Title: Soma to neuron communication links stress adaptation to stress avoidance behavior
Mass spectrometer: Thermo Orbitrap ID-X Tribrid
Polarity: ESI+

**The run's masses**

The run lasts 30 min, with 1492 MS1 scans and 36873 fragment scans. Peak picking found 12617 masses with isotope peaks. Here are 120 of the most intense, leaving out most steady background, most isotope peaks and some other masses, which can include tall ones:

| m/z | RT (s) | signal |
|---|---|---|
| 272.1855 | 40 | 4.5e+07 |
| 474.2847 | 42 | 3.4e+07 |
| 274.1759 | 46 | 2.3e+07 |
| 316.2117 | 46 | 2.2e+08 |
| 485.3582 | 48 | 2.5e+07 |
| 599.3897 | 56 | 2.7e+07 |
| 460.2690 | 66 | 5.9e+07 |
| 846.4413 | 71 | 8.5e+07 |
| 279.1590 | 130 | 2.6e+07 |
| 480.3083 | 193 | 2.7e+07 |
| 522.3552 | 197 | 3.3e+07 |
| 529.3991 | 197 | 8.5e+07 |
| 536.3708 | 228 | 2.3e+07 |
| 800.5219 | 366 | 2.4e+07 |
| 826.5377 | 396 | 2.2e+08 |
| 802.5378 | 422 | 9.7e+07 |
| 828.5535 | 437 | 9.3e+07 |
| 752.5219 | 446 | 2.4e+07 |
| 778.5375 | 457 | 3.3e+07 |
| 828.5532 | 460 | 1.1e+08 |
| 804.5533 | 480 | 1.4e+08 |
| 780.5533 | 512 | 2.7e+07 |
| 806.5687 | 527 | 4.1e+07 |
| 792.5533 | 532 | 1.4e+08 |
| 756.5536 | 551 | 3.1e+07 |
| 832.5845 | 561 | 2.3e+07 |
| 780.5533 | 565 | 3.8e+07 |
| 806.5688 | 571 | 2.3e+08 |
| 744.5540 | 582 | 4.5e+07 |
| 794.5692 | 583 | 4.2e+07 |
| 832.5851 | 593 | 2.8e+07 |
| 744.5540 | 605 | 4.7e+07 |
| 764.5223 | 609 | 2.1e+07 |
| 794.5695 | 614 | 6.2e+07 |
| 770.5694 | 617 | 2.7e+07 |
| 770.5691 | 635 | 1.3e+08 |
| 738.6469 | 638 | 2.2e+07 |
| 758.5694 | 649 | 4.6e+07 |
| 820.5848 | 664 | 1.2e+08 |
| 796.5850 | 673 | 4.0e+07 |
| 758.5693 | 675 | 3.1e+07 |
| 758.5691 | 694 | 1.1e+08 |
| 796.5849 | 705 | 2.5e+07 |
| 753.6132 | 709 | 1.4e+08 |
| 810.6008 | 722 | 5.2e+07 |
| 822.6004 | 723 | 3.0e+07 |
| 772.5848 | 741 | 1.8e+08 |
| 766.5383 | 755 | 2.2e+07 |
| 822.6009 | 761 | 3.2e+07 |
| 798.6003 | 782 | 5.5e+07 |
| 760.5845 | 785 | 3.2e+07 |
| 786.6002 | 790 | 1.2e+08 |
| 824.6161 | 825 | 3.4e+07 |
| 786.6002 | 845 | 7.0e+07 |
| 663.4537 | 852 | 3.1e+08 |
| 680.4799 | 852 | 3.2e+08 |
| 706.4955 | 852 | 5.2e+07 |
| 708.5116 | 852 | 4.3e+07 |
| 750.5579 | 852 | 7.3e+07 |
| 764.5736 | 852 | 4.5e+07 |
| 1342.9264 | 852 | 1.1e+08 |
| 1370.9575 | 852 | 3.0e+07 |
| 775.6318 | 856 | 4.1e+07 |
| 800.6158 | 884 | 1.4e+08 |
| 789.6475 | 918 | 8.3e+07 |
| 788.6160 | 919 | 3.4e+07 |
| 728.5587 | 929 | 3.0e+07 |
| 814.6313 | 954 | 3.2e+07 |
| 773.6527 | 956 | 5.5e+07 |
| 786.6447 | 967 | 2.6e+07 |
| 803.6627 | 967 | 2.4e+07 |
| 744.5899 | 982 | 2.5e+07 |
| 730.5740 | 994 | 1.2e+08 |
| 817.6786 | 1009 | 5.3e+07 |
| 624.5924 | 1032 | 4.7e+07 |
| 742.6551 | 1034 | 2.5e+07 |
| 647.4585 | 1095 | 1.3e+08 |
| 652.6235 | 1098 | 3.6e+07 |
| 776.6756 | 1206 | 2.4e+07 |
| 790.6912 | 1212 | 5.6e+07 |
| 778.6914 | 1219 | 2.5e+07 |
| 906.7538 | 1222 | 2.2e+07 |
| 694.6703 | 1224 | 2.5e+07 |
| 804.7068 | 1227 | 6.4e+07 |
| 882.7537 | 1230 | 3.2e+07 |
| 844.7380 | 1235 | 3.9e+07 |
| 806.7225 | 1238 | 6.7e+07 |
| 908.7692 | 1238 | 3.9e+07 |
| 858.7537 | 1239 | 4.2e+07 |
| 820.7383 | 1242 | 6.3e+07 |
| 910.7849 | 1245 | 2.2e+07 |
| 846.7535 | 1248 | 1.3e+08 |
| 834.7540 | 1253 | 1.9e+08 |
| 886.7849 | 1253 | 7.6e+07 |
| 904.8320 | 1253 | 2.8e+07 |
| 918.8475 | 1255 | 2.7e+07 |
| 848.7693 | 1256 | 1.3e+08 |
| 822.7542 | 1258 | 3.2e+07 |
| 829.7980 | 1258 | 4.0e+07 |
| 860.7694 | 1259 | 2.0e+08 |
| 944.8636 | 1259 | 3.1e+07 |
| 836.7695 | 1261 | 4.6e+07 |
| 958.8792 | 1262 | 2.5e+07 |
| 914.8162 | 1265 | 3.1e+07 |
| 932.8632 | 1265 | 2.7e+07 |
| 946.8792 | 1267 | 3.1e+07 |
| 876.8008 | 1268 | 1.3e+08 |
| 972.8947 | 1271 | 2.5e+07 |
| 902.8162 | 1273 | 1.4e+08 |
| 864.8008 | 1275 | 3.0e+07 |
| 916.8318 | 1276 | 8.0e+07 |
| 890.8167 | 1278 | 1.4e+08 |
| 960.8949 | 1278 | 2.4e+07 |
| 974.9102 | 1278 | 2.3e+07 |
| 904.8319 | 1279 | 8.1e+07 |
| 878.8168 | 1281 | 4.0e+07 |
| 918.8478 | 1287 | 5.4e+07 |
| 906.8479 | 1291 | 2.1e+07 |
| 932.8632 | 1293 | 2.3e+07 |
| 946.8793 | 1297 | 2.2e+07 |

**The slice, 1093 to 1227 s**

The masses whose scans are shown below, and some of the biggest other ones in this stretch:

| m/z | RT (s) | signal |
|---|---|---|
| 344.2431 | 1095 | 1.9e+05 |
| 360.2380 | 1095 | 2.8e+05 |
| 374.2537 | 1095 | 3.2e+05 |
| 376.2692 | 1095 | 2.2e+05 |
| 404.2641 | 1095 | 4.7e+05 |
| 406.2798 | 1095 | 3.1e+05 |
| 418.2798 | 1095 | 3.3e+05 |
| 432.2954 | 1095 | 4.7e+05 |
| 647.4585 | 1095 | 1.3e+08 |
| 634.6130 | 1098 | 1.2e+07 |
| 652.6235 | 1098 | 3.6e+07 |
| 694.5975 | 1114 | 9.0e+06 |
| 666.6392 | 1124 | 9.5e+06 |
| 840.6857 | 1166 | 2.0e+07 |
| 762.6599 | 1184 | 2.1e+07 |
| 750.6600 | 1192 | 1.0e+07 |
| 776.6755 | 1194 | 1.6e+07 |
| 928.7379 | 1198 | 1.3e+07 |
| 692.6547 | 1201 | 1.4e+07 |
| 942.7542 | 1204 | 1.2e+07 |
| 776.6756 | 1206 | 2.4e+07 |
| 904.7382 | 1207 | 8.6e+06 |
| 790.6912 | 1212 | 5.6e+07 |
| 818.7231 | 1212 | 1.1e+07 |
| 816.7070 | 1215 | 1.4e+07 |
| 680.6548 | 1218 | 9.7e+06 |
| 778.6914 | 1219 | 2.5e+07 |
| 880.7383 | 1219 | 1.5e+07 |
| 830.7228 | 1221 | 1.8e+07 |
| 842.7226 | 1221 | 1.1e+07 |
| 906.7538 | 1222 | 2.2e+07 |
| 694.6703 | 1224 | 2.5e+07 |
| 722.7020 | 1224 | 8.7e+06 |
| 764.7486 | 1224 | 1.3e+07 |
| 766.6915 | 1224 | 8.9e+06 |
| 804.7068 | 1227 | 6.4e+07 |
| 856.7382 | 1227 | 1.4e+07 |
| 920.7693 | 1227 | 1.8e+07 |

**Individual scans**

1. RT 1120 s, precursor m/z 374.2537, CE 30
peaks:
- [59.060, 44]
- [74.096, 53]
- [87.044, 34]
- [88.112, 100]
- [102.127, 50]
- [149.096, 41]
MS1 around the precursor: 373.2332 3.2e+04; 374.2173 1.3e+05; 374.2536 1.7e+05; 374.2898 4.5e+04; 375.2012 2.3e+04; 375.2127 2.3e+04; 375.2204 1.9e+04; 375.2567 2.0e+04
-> Tentative composition C19H36NO6+. The spectrum may be mixed.
Peak assignments: 74.096 C4H12N+; 87.044 C4H7O2+; 88.112 C5H14N+; 102.127 C6H16N+; 149.096 C10H13O+

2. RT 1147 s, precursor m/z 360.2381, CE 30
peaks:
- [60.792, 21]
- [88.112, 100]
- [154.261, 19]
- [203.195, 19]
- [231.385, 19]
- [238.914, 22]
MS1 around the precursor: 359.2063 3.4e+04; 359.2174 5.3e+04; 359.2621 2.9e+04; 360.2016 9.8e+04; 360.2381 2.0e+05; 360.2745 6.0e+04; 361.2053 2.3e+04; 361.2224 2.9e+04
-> Tentative composition C18H34NO6+. A better scan would help confirm this. Much of the strong signal is not assigned to this ion.

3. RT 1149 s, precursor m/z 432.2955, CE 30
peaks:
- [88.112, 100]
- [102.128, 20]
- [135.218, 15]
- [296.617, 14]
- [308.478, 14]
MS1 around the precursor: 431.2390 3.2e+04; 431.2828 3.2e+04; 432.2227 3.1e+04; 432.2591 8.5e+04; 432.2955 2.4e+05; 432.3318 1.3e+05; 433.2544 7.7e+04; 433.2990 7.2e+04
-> Tentative composition C22H42NO7+. The spectrum may be mixed.
Peak assignments: 88.112 C5H14N+; 102.128 C6H16N+

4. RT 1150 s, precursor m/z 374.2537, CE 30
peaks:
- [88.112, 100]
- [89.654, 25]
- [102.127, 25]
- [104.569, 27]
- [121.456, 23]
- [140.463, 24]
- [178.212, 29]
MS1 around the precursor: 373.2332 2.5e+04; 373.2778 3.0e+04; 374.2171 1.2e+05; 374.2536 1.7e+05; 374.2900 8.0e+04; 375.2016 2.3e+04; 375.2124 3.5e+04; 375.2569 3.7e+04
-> Tentative composition C19H36NO6+. Much of the strong signal is not assigned to this ion. The spectrum may be mixed.

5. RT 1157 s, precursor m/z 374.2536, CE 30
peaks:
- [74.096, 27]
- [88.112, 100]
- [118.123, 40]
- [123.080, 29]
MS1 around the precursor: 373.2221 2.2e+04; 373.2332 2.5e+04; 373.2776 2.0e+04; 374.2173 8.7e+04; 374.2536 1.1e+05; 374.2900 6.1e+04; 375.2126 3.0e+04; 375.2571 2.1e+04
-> Tentative composition C19H36NO6+. The spectrum may be mixed.
Peak assignments: 74.096 C4H12N+; 88.112 C5H14N+; 118.123 C6H16NO+; 123.080 C8H11O+

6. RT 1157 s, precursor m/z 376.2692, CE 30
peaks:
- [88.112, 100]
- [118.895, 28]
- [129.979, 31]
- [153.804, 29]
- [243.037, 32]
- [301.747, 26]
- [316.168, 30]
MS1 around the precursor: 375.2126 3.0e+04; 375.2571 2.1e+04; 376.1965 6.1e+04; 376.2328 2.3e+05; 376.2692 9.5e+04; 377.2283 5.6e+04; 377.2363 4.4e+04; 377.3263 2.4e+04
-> Tentative composition C19H38NO6+. A better scan would help confirm this. Much of the strong signal is not assigned to this ion. The spectrum may be mixed.

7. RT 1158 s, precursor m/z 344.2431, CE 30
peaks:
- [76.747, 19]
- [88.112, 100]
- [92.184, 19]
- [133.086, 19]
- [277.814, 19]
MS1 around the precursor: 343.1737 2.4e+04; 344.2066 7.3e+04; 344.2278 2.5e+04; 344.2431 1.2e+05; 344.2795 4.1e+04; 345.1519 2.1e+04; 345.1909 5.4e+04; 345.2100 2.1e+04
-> The ion is C18H34NO5+. The spectrum may be mixed.
Peak assignments: 88.112 C5H14N+

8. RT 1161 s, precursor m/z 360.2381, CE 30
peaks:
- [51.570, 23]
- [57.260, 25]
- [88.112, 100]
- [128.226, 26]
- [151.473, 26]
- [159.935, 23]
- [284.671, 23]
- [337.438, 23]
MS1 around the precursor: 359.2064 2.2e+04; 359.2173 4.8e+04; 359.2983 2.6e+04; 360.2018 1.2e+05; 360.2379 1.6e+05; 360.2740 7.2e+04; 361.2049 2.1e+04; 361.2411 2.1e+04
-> Tentative composition C18H34NO6+. This ion alone may not settle the call. Much of the strong signal is not assigned to this ion. The spectrum may be mixed.

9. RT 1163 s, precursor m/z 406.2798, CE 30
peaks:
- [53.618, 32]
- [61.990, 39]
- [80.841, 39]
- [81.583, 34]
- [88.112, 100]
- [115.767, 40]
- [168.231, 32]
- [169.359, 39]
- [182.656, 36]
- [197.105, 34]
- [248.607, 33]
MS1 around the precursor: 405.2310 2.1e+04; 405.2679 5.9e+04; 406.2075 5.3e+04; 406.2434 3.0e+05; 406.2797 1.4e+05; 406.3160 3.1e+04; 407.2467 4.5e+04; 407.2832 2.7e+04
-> Tentative composition C20H40NO7+. This ion alone may not settle the call. Much of the strong signal is not assigned to this ion. The spectrum may be mixed.

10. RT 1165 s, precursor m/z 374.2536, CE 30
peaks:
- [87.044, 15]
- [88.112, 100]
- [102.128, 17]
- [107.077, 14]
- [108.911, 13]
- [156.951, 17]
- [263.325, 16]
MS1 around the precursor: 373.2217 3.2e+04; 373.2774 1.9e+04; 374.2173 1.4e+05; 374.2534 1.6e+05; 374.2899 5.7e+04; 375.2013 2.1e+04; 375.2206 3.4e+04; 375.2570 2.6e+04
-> Tentative composition C19H36NO6+. A better scan would help confirm this. The spectrum may be mixed.
Peak assignments: 87.044 C4H7O2+; 88.112 C5H14N+; 102.128 C6H16N+

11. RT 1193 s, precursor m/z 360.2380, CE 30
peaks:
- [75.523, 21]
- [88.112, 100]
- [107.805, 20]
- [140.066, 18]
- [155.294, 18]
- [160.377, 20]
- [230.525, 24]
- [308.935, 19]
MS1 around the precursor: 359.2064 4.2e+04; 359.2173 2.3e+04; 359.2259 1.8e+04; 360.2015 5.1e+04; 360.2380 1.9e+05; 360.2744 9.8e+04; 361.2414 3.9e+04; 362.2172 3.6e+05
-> Tentative composition C18H34NO6+. Much of the strong signal is not assigned to this ion.

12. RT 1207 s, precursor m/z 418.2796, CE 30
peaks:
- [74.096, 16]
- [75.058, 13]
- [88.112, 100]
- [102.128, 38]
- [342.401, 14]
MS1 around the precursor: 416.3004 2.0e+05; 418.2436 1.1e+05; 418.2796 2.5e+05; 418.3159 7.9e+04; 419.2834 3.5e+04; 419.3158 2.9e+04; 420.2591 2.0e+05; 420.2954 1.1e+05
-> Tentative composition C21H40NO7+. A better scan would help confirm this.
Peak assignments: 74.096 C4H12N+; 88.112 C5H14N+; 102.128 C6H16N+

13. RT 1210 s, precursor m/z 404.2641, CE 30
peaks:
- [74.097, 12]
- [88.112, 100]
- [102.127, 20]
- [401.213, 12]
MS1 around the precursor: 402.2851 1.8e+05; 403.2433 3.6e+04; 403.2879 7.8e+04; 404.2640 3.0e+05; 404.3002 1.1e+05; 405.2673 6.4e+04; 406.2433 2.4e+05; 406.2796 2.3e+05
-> Tentative composition C20H38NO7+.
Peak assignments: 74.097 C4H12N+; 88.112 C5H14N+; 102.127 C6H16N+

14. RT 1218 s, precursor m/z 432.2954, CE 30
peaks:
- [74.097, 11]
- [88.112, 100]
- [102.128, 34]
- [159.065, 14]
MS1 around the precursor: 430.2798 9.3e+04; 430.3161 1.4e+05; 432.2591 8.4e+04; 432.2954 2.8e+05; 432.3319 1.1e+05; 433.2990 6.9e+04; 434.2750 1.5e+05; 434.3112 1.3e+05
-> Tentative composition C22H42NO7+.
Possible structures for C22H38O7 [M+NH4]+ (probability): Ascorbyl palmitate, CCCCCCCCCCCCCCCC(=O)OCC(O)C1OC(=O)C(O)=C1O 0.14; not listed 0.86
Peak assignments: 74.097 C4H12N+; 88.112 C5H14N+; 102.128 C6H16N+; 159.065 C7H11O4+

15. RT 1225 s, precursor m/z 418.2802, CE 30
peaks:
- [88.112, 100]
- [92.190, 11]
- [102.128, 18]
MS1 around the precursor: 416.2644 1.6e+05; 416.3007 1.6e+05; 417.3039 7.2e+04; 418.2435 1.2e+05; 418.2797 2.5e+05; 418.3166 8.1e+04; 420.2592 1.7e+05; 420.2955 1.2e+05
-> Tentative composition C21H40NO7+. A better scan would help confirm this.
Peak assignments: 88.112 C5H14N+; 102.128 C6H16N+

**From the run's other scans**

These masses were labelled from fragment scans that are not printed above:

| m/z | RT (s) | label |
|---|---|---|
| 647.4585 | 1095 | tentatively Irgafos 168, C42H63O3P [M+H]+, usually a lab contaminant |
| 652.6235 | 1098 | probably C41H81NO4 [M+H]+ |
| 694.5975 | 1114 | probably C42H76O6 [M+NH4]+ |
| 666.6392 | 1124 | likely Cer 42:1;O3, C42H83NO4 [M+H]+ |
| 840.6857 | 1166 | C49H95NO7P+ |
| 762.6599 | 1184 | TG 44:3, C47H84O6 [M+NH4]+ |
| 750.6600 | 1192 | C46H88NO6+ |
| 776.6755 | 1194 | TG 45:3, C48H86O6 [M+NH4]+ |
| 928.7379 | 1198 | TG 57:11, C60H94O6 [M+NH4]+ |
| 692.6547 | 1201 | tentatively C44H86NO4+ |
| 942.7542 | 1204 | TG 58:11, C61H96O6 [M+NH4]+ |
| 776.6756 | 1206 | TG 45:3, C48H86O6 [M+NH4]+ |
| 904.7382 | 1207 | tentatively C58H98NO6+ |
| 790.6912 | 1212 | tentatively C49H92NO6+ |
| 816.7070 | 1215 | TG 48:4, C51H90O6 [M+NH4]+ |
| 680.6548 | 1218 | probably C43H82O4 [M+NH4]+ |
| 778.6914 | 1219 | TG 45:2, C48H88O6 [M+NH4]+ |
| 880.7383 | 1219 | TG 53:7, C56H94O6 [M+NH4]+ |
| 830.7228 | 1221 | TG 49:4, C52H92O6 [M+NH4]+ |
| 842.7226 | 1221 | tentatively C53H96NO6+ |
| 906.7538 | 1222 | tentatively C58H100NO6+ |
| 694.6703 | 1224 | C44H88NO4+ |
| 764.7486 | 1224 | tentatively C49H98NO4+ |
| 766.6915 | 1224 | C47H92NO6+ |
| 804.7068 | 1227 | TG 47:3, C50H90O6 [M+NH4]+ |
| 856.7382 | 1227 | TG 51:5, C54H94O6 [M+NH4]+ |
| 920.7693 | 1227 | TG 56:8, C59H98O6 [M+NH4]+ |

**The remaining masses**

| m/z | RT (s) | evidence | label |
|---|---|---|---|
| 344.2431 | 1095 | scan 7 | C18H34NO5+ (the spectrum may be mixed) |
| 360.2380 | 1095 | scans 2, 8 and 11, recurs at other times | tentatively C18H34NO6+ (the spectrum may be mixed) (perhaps background, or a peak's tail) |
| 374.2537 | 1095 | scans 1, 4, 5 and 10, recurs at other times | tentatively C19H36NO6+ (the spectrum may be mixed) (perhaps background, or a peak's tail) |
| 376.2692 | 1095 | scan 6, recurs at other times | tentatively C19H38NO6+ (the spectrum may be mixed) (perhaps background, or a peak's tail) |
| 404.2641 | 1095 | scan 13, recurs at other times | tentatively C20H38NO7+ (perhaps background, or a peak's tail) |
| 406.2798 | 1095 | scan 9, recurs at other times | tentatively C20H40NO7+ (the spectrum may be mixed) (perhaps background, or a peak's tail) |
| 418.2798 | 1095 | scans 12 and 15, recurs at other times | tentatively C21H40NO7+ (perhaps background, or a peak's tail) |
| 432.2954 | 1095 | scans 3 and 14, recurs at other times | tentatively C22H42NO7+ (the spectrum may be mixed) (perhaps background, or a peak's tail) |
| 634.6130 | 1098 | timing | probably [M+H-H2O]+ of the molecule that gives 652.6235 (C41H81NO4) |
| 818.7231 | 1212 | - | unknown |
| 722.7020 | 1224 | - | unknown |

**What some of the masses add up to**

- At 1098 s, 2 masses probably come from one molecule, C41H81NO4: 652.6235 [M+H]+ and 634.6130 [M+H-H2O]+.